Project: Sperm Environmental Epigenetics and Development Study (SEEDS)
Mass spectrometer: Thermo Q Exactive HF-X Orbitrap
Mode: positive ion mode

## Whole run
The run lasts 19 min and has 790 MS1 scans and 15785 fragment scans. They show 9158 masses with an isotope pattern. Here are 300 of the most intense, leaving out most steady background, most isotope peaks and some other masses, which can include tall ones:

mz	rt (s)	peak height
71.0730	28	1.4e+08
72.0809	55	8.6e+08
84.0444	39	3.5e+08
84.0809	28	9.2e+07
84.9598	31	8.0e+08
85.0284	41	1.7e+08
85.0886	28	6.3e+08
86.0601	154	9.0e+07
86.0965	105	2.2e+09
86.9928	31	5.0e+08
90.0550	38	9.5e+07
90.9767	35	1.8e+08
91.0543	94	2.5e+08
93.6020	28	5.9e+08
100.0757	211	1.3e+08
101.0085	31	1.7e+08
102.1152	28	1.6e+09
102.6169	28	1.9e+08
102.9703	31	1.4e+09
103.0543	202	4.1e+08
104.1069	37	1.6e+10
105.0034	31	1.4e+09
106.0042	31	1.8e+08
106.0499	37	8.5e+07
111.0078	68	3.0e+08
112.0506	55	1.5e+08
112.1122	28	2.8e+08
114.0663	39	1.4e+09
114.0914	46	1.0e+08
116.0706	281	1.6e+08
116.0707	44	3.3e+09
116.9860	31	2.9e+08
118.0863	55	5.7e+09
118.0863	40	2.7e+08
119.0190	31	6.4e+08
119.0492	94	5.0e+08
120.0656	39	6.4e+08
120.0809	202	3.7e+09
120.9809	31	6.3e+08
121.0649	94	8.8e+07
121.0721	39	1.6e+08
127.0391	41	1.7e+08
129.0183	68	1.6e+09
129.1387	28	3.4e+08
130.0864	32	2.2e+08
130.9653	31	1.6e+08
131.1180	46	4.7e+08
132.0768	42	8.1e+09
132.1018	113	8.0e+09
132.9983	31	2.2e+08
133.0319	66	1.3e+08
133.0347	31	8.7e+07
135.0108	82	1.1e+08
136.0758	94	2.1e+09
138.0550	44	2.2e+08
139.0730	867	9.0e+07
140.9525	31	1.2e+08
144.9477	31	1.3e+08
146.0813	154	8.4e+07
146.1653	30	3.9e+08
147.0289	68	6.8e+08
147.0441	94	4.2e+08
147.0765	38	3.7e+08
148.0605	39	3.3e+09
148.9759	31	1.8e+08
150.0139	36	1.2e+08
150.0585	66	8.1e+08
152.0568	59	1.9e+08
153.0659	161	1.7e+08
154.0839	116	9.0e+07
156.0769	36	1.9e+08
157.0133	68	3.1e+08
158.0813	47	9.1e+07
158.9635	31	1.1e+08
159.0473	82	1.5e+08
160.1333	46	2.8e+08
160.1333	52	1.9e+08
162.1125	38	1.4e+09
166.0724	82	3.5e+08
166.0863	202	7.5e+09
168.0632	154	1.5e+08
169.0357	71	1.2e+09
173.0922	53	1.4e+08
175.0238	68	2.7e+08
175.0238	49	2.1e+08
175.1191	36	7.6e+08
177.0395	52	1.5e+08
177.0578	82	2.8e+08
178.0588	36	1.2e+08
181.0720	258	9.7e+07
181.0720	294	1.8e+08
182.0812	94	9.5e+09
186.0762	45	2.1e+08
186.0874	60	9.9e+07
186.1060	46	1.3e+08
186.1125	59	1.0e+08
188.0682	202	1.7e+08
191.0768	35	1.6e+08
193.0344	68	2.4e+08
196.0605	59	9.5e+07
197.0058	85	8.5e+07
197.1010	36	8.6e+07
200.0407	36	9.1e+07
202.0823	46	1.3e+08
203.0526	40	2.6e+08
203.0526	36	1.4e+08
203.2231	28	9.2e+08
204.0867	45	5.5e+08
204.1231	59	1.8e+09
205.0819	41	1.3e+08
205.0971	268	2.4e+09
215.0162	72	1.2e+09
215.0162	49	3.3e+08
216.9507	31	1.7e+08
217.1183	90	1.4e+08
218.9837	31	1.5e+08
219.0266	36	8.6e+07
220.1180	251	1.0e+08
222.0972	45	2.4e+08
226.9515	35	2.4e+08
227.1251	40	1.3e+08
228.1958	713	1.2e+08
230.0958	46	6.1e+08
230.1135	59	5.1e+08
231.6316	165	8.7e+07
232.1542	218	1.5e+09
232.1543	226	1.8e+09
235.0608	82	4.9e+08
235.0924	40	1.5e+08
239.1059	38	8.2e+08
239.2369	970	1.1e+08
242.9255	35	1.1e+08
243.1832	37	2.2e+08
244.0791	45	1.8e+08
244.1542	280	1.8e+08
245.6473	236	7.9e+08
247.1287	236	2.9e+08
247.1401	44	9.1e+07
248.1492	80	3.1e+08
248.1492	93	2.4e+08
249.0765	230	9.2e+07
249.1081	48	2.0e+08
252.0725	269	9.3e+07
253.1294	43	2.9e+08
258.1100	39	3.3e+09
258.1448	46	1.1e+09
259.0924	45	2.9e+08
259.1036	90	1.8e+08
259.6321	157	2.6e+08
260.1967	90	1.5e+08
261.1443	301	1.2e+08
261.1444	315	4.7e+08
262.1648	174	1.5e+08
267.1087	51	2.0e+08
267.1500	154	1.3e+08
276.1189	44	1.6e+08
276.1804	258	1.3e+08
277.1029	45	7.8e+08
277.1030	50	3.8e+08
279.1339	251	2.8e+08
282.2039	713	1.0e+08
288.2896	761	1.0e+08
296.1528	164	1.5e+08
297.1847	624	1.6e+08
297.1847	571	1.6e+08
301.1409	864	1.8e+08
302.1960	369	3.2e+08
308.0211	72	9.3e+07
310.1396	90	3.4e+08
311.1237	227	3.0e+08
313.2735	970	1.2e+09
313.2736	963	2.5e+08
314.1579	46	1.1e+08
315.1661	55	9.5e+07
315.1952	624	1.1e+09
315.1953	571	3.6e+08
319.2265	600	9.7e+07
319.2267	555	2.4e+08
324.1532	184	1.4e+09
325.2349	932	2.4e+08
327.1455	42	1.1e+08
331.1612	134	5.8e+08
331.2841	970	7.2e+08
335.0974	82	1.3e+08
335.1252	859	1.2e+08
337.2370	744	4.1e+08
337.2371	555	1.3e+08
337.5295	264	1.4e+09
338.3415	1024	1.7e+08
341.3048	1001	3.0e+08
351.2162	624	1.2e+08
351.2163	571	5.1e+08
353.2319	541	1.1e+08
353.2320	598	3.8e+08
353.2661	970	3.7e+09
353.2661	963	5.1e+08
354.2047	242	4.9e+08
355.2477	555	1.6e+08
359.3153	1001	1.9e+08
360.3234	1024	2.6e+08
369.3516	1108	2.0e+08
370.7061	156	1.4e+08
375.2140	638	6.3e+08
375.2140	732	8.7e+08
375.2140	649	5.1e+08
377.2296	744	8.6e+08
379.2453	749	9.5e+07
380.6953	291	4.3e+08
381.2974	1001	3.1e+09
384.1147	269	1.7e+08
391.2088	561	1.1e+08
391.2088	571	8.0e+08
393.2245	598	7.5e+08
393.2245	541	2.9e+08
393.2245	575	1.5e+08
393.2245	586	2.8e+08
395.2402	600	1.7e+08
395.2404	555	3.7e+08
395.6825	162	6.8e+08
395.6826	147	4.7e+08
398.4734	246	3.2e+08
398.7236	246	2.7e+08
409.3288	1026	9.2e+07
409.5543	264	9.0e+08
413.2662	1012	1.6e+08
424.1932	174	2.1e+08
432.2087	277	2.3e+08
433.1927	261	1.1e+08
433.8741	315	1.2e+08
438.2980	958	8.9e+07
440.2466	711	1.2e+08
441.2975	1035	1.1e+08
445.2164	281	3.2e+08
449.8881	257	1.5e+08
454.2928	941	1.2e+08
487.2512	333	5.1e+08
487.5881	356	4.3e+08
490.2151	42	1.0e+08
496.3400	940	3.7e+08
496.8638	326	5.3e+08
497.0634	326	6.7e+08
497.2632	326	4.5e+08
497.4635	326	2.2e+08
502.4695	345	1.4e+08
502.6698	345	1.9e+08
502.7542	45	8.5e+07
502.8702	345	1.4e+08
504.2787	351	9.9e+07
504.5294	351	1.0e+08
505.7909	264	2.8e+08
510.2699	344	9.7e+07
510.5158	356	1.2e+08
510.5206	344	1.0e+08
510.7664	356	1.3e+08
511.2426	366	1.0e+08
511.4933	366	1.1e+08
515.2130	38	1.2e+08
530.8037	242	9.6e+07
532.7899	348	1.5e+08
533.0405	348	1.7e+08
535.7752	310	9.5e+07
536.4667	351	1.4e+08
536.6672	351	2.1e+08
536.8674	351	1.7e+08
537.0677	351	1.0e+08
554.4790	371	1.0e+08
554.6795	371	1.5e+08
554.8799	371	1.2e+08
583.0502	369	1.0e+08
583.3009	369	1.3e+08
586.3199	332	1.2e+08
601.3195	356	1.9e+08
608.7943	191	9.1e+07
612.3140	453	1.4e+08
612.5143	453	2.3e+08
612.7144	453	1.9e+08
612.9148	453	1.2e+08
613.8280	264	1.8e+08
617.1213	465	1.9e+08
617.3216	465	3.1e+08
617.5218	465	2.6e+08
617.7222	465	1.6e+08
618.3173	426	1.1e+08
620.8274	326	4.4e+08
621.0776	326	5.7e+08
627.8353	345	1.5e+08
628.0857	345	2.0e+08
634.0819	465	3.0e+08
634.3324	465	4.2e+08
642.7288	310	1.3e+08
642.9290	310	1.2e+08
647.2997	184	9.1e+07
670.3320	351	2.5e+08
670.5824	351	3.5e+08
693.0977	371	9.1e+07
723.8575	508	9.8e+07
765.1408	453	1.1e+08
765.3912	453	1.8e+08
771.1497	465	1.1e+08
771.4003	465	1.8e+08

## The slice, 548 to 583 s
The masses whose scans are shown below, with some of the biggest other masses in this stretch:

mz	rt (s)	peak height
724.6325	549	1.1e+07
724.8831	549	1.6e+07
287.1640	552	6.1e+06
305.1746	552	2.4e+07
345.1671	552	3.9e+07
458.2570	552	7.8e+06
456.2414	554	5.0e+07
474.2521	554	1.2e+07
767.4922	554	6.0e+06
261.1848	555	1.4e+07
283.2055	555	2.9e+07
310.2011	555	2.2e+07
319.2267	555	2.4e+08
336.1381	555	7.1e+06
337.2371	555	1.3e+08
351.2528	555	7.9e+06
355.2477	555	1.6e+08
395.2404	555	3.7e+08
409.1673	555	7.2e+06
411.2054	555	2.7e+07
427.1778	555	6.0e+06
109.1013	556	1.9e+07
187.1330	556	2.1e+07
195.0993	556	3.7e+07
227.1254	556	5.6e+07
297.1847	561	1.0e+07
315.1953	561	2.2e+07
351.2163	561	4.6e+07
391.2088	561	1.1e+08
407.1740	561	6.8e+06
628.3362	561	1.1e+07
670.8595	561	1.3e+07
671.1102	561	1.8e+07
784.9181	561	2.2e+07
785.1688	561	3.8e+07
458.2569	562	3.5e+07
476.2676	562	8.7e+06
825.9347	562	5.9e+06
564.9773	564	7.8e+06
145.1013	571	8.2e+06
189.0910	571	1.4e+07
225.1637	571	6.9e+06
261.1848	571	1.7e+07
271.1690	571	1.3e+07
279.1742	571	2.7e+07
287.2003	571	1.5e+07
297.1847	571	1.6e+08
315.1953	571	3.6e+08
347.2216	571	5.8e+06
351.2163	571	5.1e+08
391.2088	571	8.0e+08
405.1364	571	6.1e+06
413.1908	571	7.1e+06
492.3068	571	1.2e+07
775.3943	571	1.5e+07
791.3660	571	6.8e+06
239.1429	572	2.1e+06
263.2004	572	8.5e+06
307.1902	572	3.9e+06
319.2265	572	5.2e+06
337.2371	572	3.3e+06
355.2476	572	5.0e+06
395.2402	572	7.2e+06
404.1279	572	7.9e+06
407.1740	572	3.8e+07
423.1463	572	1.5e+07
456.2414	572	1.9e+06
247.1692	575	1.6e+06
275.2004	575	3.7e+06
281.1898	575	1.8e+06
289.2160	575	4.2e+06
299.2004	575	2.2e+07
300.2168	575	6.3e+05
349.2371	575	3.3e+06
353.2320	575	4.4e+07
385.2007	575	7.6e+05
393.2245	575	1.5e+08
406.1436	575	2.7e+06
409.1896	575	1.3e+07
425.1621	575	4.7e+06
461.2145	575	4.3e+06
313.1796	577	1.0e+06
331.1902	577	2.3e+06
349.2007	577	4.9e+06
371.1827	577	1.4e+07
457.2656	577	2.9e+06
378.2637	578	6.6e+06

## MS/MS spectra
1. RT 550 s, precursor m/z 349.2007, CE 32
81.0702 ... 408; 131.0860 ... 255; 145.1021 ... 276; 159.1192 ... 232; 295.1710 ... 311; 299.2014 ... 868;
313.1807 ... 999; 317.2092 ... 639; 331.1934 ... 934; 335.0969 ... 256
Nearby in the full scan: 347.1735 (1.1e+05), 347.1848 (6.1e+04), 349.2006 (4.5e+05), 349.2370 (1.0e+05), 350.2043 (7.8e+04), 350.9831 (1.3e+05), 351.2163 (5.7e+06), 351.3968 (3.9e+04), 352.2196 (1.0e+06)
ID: Ion formula C20H29O5+; adduct and structure open.
Fragment ions: 313.1807 C20H25O3+ (loss of 2 H2O) | 145.1021 C11H13+ | 131.0860 C10H11+ | 81.0702 C6H9+

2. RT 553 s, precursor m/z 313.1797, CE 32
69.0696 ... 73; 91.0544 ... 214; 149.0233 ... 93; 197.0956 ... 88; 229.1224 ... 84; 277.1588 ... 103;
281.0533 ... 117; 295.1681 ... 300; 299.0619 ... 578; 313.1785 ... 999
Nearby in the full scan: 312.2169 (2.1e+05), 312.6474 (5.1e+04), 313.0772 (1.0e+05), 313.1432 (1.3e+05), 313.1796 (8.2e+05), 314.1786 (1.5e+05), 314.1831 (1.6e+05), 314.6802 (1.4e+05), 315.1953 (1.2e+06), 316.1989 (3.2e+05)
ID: Neutral losses: 2 H2O to 277.1588. Fragments with one fitting formula: 91.0544 C7H7+, 69.0696 C5H9+. Commonly read as 91.0544 (benzyl or tropylium), though other structures fit.

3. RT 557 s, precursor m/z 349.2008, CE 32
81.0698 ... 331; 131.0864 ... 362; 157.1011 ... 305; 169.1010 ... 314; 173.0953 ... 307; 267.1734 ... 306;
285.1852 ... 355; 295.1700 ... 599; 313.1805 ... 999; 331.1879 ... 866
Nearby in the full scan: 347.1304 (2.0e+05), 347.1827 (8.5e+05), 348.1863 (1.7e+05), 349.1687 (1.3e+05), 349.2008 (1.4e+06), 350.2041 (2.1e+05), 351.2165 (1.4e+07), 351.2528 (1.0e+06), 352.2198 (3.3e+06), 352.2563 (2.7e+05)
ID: C20H29O5+; most likely C20H28O5 as [M+H]+. No structure assigned.
Fragment ions: 313.1805 C20H25O3+ (loss of 2 H2O) | 295.1700 C20H23O2+ (loss of 3 H2O) | 285.1852 C19H25O2+ (loss of CH2O2 + H2O) | 173.0953 C12H13O+ (loss of C8H16O4) | 169.1010 C13H13+ (loss of C7H16O5) | 157.1011 C12H13+ (loss of C8H16O5) | 131.0864 C10H11+ | 81.0698 C6H9+

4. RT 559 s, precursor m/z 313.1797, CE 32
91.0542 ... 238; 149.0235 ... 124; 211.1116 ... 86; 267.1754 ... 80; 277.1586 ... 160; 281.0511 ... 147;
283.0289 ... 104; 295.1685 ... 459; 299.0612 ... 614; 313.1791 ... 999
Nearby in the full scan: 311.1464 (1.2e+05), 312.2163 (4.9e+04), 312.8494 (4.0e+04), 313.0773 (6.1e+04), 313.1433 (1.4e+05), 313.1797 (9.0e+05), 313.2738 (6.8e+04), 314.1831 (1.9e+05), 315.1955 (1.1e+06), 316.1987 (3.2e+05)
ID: Neutral losses: H2O to 295.1685, 2 H2O to 277.1586, CH2O2 to 267.1754. Fragments with one fitting formula: 91.0542 C7H7+. Commonly read as 91.0542 (benzyl or tropylium), though other structures fit.

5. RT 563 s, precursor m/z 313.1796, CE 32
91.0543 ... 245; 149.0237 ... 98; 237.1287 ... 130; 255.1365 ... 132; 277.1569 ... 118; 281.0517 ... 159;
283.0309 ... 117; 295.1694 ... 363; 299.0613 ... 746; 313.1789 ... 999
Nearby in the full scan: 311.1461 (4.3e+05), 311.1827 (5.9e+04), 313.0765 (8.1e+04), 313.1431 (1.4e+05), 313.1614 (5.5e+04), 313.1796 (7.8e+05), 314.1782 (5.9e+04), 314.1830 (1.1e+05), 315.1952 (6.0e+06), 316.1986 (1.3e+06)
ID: Neutral losses: H2O to 295.1694. Fragments with one fitting formula: 91.0543 C7H7+. Commonly read as 91.0543 (benzyl or tropylium), though other structures fit.

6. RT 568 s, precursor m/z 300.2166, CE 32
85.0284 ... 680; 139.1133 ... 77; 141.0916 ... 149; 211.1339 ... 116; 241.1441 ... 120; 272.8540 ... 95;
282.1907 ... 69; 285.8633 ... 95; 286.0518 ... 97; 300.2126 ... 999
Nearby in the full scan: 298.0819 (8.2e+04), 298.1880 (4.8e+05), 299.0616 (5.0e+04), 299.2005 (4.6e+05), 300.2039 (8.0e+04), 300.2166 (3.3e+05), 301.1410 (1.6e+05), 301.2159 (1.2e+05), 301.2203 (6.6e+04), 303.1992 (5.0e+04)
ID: [M+H]+ of CAR 9:1, C16H29NO4 (rule-based lipid annotation).
Fragment ions: 241.1441 C13H21O4+ (loss of C3H9N) | 211.1339 C12H19O3+ (loss of C4H11NO) | 141.0916 C8H13O2+ (loss of C8H17NO2) | 85.0284 C4H5O2+

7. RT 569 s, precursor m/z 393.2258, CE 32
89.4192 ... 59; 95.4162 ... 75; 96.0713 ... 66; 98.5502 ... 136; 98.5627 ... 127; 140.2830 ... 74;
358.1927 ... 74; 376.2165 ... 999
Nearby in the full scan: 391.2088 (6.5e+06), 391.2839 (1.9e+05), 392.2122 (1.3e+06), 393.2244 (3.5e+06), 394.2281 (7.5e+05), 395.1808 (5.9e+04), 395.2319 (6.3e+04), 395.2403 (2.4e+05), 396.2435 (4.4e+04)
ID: Best ion formula, uncertain: C20H34NaO6+. This scan alone may not settle the call. Much of the strong signal is not assigned to this ion.

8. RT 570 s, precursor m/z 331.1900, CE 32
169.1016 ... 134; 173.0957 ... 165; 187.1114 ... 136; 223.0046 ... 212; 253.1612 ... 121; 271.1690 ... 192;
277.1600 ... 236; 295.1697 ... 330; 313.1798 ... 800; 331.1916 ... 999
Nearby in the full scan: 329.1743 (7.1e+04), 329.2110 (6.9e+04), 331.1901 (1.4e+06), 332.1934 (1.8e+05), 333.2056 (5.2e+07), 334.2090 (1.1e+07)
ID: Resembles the [M+H-2H2O]+ spectrum of Prostaglandin E2 (CCCCCC(O)C=CC1C(O)CC(=O)C1CC=CCCCC(=O)O, m/z 317.2111); the precursor differs by +O -H2. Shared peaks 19, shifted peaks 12. Ion formula C20H27O4+. The formula is firmer than the structure.
Fragment ions: 331.1916 C20H27O4+ (precursor) | 313.1798 C20H25O3+ (loss of H2O) | 295.1697 C20H23O2+ (loss of 2 H2O) | 271.1690 C18H23O2+ (loss of C2H4O2) | 187.1114 C13H15O+ (loss of C7H12O3) | 173.0957 C12H13O+ (loss of C8H14O3) | 169.1016 C13H13+ (loss of C7H14O4)

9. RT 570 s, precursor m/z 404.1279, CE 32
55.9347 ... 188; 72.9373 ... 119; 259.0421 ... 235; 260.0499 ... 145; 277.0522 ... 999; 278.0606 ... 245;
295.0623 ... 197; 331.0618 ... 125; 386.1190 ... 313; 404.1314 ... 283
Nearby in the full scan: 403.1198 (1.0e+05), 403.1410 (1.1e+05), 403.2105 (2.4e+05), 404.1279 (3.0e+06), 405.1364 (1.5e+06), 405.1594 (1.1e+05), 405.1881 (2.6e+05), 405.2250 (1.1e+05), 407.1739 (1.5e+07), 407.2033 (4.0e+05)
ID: Probably not a sample metabolite as such: iron adduct ion, FeC17H31NO4Cl+.

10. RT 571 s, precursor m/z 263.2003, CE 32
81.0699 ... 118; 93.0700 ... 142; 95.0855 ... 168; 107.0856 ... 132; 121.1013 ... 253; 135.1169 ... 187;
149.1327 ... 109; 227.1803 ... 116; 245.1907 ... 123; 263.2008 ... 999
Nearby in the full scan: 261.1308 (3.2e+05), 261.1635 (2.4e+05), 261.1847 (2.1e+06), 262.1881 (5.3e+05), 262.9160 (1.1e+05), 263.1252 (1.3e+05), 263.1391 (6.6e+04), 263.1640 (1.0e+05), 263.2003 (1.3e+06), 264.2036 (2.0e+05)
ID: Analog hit: FA 18:4 | [M+H]+ | delta -14.0157 | -CH2. (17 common, 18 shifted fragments) That gives C17H26O2 ([M+H]+). Likely change: one CH2 fewer (demethylated form or lower homolog). The formula is firmer than the structure.
Fragment ions: 263.2008 C17H27O2+ (precursor) | 245.1907 C17H25O+ (loss of H2O) | 227.1803 C17H23+ (loss of 2 H2O) | 149.1327 C11H17+ (loss of C6H10O2) | 135.1169 C10H15+ (loss of C7H12O2) | 121.1013 C9H13+ (loss of C8H14O2) | 107.0856 C8H11+ (loss of C9H16O2) | 95.0855 C7H11+ (loss of C10H16O2) | 93.0700 C7H9+ (loss of C10H18O2) | 81.0699 C6H9+ (loss of C11H18O2)

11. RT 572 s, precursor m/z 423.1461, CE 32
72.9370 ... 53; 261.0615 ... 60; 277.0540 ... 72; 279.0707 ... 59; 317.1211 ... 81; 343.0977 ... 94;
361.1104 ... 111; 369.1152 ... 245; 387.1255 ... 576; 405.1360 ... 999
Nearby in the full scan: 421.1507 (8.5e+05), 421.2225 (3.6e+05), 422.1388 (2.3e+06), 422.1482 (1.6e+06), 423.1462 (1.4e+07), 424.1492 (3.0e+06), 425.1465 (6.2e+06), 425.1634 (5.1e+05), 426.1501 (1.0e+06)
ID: Tentative formulas, best first: C19H21F2N4O5+ 0.09. Neutral losses: H2O to 405.1360, 2 H2O to 387.1255, 3 H2O to 369.1152.

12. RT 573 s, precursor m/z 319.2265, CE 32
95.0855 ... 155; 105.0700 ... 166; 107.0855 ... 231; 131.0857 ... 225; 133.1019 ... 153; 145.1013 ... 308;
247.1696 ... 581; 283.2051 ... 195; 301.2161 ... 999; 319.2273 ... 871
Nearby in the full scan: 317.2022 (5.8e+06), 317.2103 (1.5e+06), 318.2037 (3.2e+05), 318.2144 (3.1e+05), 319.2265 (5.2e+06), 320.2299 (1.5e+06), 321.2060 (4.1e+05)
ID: Ion formula C20H31O3+; adduct and structure open.
Fragment ions: 319.2273 C20H31O3+ (precursor) | 301.2161 C20H29O2+ (loss of H2O) | 283.2051 C20H27O+ (loss of 2 H2O) | 247.1696 C16H23O2+ (loss of C4H8O) | 145.1013 C11H13+ (loss of C9H18O3) | 133.1019 C10H13+ (loss of C10H18O3) | 131.0857 C10H11+ (loss of C10H20O3) | 107.0855 C8H11+ | 105.0700 C8H9+ | 95.0855 C7H11+

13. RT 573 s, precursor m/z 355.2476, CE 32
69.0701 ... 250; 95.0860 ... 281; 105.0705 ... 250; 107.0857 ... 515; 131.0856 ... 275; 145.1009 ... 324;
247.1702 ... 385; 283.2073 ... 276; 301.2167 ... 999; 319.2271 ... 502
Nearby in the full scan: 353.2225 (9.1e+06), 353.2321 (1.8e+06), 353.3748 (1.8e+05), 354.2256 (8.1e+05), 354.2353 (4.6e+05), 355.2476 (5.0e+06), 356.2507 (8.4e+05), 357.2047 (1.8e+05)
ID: Ion formula C20H35O5+; adduct and structure open.
Chance of each structure for C20H34O5 [M+H]+: CC1CCC2(CO)C(C(=O)O)=CCCC2C1(C)CCC(CO)CCO (6%) | dinoprost, CCCCCC(O)C=CC1C(O)CC(O)C1CC=CCCCC(=O)O (5%) | none of these (89%)
Fragment ions: 319.2271 C20H31O3+ (loss of 2 H2O) | 301.2167 C20H29O2+ (loss of 3 H2O) | 145.1009 C11H13+ | 131.0856 C10H11+ | 107.0857 C8H11+ | 105.0705 C8H9+ | 95.0860 C7H11+ | 69.0701 C5H9+

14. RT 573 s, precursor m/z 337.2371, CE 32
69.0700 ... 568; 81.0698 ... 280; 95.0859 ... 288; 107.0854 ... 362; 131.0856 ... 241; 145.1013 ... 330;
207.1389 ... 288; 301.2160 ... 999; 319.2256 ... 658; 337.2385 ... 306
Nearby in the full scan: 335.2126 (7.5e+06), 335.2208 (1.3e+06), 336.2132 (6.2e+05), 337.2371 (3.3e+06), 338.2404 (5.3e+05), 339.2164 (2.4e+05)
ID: Ion formula C20H33O4+; adduct and structure open.
Fragment ions: 337.2385 C20H33O4+ (precursor) | 301.2160 C20H29O2+ (loss of 2 H2O) | 207.1389 C13H19O2+ (loss of C7H14O2) | 145.1013 C11H13+ (loss of C9H20O4) | 131.0856 C10H11+ | 107.0854 C8H11+ | 95.0859 C7H11+ | 81.0698 C6H9+ | 69.0700 C5H9+

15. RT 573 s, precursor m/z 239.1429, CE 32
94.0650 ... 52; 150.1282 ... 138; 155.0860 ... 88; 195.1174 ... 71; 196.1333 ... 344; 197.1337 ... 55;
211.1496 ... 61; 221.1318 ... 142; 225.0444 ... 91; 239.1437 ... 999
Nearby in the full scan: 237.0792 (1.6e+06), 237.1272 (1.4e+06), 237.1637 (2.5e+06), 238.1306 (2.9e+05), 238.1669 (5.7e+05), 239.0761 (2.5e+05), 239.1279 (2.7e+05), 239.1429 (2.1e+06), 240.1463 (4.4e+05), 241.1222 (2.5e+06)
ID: Ion formula C17H19O+; adduct and structure open. This scan alone may not settle the call.

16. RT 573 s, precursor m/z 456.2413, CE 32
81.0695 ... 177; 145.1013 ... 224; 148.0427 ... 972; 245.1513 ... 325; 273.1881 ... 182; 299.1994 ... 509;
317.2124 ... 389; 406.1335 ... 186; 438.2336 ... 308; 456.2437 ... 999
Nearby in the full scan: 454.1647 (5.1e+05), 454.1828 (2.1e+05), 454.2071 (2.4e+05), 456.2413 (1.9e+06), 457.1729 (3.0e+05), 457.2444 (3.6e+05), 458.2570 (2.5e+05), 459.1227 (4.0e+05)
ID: Ion formula C23H38NO6S+; adduct and structure open.
Fragment ions: 456.2437 C23H38NO6S+ (precursor) | 317.2124 C20H29O3+ (loss of C3H9NO3S) | 273.1881 C15H29O2S+ (loss of C8H9NO4) | 148.0427 C5H10NO2S+ | 145.1013 C11H13+ | 81.0695 C6H9+

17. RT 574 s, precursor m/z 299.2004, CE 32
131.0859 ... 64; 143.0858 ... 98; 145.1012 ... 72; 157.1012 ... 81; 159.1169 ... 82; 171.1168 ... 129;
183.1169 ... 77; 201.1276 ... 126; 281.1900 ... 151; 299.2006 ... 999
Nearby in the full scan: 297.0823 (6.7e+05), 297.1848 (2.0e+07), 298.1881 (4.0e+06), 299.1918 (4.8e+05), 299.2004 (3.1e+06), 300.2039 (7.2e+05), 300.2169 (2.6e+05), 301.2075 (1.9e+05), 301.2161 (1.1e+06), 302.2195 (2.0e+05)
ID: Ion formula C20H27O2+; adduct and structure open.
Fragment ions: 299.2006 C20H27O2+ (precursor) | 281.1900 C20H25O+ (loss of H2O) | 201.1276 C14H17O+ (loss of C6H10O) | 183.1169 C14H15+ (loss of C6H12O2) | 171.1168 C13H15+ (loss of C7H12O2) | 159.1169 C12H15+ (loss of C8H12O2) | 157.1012 C12H13+ (loss of C8H14O2) | 145.1012 C11H13+ (loss of C9H14O2) | 143.0858 C11H11+ (loss of C9H16O2) | 131.0859 C10H11+ (loss of C10H16O2)

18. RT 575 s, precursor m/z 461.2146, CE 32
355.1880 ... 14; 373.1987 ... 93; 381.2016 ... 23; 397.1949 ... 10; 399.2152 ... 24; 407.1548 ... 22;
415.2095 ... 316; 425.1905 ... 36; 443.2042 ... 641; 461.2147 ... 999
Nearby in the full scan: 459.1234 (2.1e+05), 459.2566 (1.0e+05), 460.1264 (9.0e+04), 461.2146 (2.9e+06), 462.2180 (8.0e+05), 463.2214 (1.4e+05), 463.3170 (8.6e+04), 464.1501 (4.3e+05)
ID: C23H34NaO8+; most likely C23H34O8 as [M+Na]+. No structure assigned.
Fragment ions: 461.2147 C23H34NaO8+ (precursor) | 443.2042 C23H32NaO7+ (loss of H2O) | 415.2095 C22H32NaO6+ (loss of CH2O2) | 373.1987 C20H30NaO5+ (loss of C3H4O3)

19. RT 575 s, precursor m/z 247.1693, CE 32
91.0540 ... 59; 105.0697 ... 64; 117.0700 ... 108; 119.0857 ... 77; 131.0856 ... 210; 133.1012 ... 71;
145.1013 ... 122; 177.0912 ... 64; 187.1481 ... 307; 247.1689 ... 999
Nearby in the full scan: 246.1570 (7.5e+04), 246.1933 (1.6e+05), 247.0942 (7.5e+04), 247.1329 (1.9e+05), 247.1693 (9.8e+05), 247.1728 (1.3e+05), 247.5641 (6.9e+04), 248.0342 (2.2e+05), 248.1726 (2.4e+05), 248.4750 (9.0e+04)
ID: Ion formula C16H23O2+; adduct and structure open.
Fragment ions: 247.1689 C16H23O2+ (precursor) | 187.1481 C14H19+ (loss of C2H4O2) | 177.0912 C11H13O2+ (loss of C5H10) | 145.1013 C11H13+ (loss of C5H10O2) | 133.1012 C10H13+ (loss of C6H10O2) | 131.0856 C10H11+ (loss of C6H12O2) | 119.0857 C9H11+ (loss of C7H12O2) | 117.0700 C9H9+ (loss of C7H14O2) | 105.0697 C8H9+ (loss of C8H14O2) | 91.0540 C7H7+ (loss of C9H16O2)

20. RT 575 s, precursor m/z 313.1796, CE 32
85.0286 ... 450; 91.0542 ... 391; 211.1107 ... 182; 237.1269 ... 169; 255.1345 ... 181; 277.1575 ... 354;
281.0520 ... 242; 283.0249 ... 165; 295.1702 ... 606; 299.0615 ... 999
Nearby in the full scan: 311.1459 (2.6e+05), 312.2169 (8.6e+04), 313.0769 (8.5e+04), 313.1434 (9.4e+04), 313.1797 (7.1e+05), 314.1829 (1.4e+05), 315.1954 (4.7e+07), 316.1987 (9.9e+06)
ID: Neutral losses: H2O to 295.1702, 2 H2O to 277.1575. Fragments with one fitting formula: 91.0542 C7H7+, 85.0286 C4H5O2+. Commonly read as 91.0542 (benzyl or tropylium), though other structures fit.

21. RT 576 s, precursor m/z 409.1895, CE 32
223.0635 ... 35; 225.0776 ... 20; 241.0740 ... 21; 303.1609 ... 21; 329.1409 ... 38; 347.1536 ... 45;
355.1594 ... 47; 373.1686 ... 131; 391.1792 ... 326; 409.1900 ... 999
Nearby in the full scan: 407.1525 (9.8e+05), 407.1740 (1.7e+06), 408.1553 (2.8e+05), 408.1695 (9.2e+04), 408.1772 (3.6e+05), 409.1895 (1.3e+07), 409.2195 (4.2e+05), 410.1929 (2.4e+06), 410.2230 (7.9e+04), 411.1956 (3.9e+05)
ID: Likely metal adduct ion.

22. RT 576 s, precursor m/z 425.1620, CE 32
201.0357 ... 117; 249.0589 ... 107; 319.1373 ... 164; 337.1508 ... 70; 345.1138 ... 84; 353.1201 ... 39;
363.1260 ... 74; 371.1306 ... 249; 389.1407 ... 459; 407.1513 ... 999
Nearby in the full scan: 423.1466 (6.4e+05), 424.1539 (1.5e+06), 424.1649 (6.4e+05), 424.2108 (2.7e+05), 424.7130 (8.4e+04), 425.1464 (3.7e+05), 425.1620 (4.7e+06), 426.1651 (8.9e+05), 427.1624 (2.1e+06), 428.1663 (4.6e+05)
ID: Neutral losses: H2O to 407.1513, 2 H2O to 389.1407, 3 H2O to 371.1306.

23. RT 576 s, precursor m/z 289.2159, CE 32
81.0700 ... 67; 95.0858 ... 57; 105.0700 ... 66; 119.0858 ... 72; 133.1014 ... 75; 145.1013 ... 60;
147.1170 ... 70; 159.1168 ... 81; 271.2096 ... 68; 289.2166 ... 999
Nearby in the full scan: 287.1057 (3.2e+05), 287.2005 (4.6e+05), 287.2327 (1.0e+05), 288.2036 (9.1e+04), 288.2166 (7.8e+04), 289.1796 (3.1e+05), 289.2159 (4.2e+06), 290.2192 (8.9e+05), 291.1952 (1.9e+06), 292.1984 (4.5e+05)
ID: Ion formula C19H29O2+; adduct and structure open.
Fragment ions: 289.2166 C19H29O2+ (precursor) | 159.1168 C12H15+ (loss of C7H14O2) | 147.1170 C11H15+ (loss of C8H14O2) | 145.1013 C11H13+ (loss of C8H16O2) | 133.1014 C10H13+ (loss of C9H16O2) | 119.0858 C9H11+ (loss of C10H18O2) | 105.0700 C8H9+ (loss of C11H20O2) | 95.0858 C7H11+ (loss of C12H18O2) | 81.0700 C6H9+

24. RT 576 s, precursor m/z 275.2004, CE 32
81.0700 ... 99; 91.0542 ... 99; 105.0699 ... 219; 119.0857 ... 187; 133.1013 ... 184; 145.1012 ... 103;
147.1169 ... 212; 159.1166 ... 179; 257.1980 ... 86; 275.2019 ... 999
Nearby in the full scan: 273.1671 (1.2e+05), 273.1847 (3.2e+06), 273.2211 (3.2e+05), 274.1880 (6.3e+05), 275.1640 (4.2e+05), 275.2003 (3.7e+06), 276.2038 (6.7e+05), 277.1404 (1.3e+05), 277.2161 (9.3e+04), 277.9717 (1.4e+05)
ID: Ion formula C18H27O2+; adduct and structure open. Class: Fatty Acyls.
Fragment ions: 275.2019 C18H27O2+ (precursor) | 159.1166 C12H15+ (loss of C6H12O2) | 147.1169 C11H15+ (loss of C7H12O2) | 145.1012 C11H13+ (loss of C7H14O2) | 133.1013 C10H13+ (loss of C8H14O2) | 119.0857 C9H11+ (loss of C9H16O2) | 105.0699 C8H9+ (loss of C10H18O2) | 91.0542 C7H7+ (loss of C11H20O2) | 81.0700 C6H9+ (loss of C12H18O2)

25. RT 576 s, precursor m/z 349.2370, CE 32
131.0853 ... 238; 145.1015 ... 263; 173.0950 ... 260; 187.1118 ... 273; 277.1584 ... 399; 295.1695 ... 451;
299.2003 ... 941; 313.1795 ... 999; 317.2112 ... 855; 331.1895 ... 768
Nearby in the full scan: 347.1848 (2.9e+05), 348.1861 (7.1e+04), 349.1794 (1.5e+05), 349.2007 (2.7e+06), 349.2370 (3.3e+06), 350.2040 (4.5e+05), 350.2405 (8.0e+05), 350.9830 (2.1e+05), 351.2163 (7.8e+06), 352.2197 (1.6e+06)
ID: Ion formula C21H33O4+; adduct and structure open. This scan alone may not settle the call.
Fragment ions: 317.2112 C20H29O3+ (loss of CH4O) | 299.2003 C20H27O2+ | 187.1118 C13H15O+ (loss of C8H18O3) | 145.1015 C11H13+ | 131.0853 C10H11+

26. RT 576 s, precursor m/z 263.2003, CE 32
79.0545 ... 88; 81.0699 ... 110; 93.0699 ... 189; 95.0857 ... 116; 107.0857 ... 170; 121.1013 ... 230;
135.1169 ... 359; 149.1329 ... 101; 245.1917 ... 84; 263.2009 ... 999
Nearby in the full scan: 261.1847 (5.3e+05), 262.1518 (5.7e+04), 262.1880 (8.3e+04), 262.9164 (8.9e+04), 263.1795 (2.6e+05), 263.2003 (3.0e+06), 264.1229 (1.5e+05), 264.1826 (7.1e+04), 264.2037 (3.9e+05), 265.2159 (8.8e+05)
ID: Ion formula C17H27O2+; adduct and structure open.
Fragment ions: 263.2009 C17H27O2+ (precursor) | 149.1329 C11H17+ (loss of C6H10O2) | 135.1169 C10H15+ (loss of C7H12O2) | 121.1013 C9H13+ (loss of C8H14O2) | 107.0857 C8H11+ (loss of C9H16O2) | 95.0857 C7H11+ (loss of C10H16O2) | 93.0699 C7H9+ (loss of C10H18O2) | 81.0699 C6H9+ (loss of C11H18O2) | 79.0545 C6H7+ (loss of C11H20O2)

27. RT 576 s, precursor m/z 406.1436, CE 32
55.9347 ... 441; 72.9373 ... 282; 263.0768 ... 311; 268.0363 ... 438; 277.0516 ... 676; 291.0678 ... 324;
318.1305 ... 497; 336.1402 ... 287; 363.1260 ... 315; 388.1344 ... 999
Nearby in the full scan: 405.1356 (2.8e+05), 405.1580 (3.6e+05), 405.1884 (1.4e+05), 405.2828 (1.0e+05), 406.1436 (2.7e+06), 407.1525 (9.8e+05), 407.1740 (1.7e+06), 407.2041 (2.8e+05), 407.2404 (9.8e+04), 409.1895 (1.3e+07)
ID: Neutral losses: H2O to 388.1344.

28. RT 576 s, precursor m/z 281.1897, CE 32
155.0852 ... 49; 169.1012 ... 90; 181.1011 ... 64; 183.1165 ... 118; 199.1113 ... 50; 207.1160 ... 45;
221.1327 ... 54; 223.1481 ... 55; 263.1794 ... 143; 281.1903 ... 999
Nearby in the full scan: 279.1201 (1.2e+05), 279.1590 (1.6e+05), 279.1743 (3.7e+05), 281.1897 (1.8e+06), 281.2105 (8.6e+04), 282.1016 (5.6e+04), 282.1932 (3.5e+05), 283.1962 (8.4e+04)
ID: Ion formula C20H25O+; adduct and structure open.
Fragment ions: 281.1903 C20H25O+ (precursor) | 263.1794 C20H23+ (loss of H2O) | 223.1481 C17H19+ (loss of C3H6O) | 221.1327 C17H17+ (loss of C3H8O) | 199.1113 C14H15O+ (loss of C6H10) | 183.1165 C14H15+ (loss of C6H10O) | 181.1011 C14H13+ (loss of C6H12O) | 169.1012 C13H13+ (loss of C7H12O) | 155.0852 C12H11+ (loss of C8H14O)

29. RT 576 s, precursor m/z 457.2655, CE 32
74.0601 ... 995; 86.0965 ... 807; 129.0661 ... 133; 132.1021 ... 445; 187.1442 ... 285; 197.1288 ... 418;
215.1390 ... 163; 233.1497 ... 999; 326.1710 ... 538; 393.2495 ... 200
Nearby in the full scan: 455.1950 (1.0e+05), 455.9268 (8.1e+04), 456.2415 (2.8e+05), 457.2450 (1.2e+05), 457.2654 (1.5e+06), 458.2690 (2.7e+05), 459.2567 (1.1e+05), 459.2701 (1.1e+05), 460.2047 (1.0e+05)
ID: C21H37N4O7+; most likely C21H36N4O7 as [M+H]+. No structure assigned.
Fragment ions: 393.2495 C20H33N4O4+ (loss of CH2O2 + H2O) | 326.1710 C15H24N3O5+ (loss of C6H13NO2) | 233.1497 C10H21N2O4+ | 215.1390 C10H19N2O3+ | 197.1288 C10H17N2O2+ | 187.1442 C9H19N2O2+ | 132.1021 C6H14NO2+ | 129.0661 C5H9N2O2+ | 86.0965 C5H12N+ | 74.0601 C3H8NO+

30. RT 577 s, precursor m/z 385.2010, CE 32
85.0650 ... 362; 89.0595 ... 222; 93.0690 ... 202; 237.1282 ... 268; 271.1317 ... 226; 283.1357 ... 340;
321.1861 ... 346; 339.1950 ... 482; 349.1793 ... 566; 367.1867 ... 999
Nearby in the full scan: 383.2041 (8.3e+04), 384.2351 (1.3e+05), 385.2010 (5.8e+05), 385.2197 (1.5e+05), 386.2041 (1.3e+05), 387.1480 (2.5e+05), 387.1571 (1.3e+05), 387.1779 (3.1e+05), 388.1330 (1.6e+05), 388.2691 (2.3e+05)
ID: Best ion formula, uncertain: C23H29O5+.
Chance of each structure: CC12CCC(=O)C=C1CCC1C2CC(=O)C2(C)C(C3=CC(=O)OC3)CCC12O as [M+H]+ (11%) | CC12CCC(=O)C=C1CC1C(=O)OC23CCC2(C)C(CCC24CCC(=O)O4)C13 as [M+H]+ (5%) | CC12CCC3C(CCC4(O)CC(=O)CCC34C=O)C1(O)CCC2C1=CC(=O)OC1 as [M+H-H2O]+ (5%) | none of these (79%)
Fragment ions: 349.1793 C23H25O3+ (loss of 2 H2O) | 339.1950 C22H27O3+ (loss of CH2O2) | 321.1861 C22H25O2+ (loss of CH2O2 + H2O) | 237.1282 C17H17O+ (loss of C6H12O4) | 93.0690 C7H9+ | 85.0650 C5H9O+

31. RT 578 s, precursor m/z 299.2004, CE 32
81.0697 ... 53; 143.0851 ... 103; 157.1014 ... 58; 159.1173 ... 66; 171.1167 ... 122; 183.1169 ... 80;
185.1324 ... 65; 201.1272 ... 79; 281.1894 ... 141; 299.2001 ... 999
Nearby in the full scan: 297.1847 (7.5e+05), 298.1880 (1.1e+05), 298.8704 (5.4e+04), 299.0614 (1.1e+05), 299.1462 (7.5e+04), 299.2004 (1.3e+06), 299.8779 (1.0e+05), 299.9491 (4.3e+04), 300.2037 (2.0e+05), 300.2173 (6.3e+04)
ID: Ion formula C20H27O2+; adduct and structure open.
Fragment ions: 299.2001 C20H27O2+ (precursor) | 281.1894 C20H25O+ (loss of H2O) | 201.1272 C14H17O+ (loss of C6H10O) | 185.1324 C14H17+ (loss of C6H10O2) | 183.1169 C14H15+ (loss of C6H12O2) | 171.1167 C13H15+ (loss of C7H12O2) | 159.1173 C12H15+ (loss of C8H12O2) | 157.1014 C12H13+ (loss of C8H14O2) | 143.0851 C11H11+ (loss of C9H16O2) | 81.0697 C6H9+

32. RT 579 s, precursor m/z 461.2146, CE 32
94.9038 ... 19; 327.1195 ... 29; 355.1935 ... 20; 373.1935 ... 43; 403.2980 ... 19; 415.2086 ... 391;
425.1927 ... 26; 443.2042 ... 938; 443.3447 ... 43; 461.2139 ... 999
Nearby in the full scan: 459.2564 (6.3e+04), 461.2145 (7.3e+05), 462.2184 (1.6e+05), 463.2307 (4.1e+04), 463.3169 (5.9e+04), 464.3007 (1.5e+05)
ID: C23H34NaO8+; most likely C23H34O8 as [M+Na]+. No structure assigned.
Fragment ions: 461.2139 C23H34NaO8+ (precursor) | 443.2042 C23H32NaO7+ (loss of H2O) | 415.2086 C22H32NaO6+ (loss of CH2O2)

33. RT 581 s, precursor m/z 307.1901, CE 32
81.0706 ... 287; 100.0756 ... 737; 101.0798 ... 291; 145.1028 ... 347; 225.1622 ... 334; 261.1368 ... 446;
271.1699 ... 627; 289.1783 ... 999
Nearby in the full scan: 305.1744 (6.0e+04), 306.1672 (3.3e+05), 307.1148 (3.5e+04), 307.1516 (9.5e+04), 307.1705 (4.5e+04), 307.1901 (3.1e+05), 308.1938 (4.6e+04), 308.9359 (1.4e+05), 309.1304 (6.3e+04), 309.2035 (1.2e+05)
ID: Ion formula C18H27O4+; adduct and structure open. This scan alone may not settle the call.

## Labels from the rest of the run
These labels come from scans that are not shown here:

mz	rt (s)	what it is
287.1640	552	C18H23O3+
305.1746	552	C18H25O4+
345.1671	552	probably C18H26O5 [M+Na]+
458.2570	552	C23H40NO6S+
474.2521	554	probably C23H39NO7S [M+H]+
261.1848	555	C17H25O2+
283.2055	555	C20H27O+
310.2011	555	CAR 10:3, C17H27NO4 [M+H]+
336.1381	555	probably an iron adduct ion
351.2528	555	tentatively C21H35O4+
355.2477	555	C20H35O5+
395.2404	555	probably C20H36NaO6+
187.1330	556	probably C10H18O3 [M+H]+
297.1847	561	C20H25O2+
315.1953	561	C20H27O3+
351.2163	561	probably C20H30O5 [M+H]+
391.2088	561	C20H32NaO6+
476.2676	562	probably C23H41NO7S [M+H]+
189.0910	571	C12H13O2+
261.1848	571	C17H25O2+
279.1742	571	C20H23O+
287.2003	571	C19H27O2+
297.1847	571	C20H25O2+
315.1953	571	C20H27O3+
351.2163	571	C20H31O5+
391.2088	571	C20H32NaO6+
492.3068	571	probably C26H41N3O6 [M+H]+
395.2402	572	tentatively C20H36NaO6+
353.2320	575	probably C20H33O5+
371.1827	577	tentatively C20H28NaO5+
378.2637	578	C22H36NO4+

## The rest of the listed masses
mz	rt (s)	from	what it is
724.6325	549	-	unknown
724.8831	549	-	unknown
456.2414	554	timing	probably [M+H-H2O]+ of the molecule that gives 474.2521 (C23H39NO7S)
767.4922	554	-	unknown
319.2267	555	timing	probably [M+H-2H2O]+ of the molecule that gives 355.2477 (C20H34O5)
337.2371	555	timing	probably [M+H-H2O]+ of the molecule that gives 355.2477 (C20H34O5)
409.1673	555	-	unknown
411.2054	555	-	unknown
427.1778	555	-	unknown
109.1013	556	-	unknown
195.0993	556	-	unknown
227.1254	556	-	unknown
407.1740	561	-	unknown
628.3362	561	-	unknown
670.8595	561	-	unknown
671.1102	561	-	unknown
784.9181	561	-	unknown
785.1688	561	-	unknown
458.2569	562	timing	probably [M+H-H2O]+ of the molecule that gives 476.2676 (C23H41NO7S)
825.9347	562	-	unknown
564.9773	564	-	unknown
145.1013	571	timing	probably an in-source fragment of the molecule that gives 355.2476 (C20H35O5+)
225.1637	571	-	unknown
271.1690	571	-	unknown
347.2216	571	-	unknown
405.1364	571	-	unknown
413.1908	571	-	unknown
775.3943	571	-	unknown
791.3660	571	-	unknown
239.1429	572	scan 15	probably C17H19O+
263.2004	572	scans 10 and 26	probably C17H26O2 [M+H]+
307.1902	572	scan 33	probably C18H27O4+
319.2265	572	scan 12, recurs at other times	C20H31O3+ (perhaps background, or a peak's tail)
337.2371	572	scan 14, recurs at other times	C20H33O4+ (perhaps background, or a peak's tail)
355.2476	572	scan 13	C20H35O5+
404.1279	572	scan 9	probably an iron adduct ion
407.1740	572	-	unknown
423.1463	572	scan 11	unknown
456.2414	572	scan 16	C23H38NO6S+
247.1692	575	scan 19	C16H23O2+
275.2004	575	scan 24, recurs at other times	C18H27O2+ (perhaps background, or a peak's tail)
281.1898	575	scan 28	C20H25O+
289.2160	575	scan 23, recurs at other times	C19H29O2+ (perhaps background, or a peak's tail)
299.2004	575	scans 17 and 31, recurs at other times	C20H27O2+ (perhaps background, or a peak's tail)
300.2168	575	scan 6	CAR 9:1, C16H29NO4 [M+H]+
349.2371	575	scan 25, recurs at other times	probably C21H33O4+ (perhaps background, or a peak's tail)
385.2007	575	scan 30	tentatively C23H29O5+
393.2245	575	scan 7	tentatively C20H34NaO6+ (the spectrum may be mixed)
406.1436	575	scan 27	unknown
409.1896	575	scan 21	probably a metal adduct ion
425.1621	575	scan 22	unknown
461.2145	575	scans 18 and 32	probably C23H34O8 [M+Na]+
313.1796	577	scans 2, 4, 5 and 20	unknown
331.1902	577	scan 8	C20H27O4+
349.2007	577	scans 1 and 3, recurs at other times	probably C20H28O5 [M+H]+ (perhaps background, or a peak's tail)
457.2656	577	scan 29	probably C21H36N4O7 [M+H]+

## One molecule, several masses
- At 554 s, 2 masses probably come from one molecule, C23H39NO7S: 474.2521 [M+H]+ and 456.2414 [M+H-H2O]+.
- At 555 s, 3 masses probably come from one molecule, C20H34O5: 355.2477 [M+H]+, 337.2371 [M+H-H2O]+ and 319.2267 [M+H-2H2O]+.
- At 562 s, 2 masses probably come from one molecule, C23H41NO7S: 476.2676 [M+H]+ and 458.2569 [M+H-H2O]+.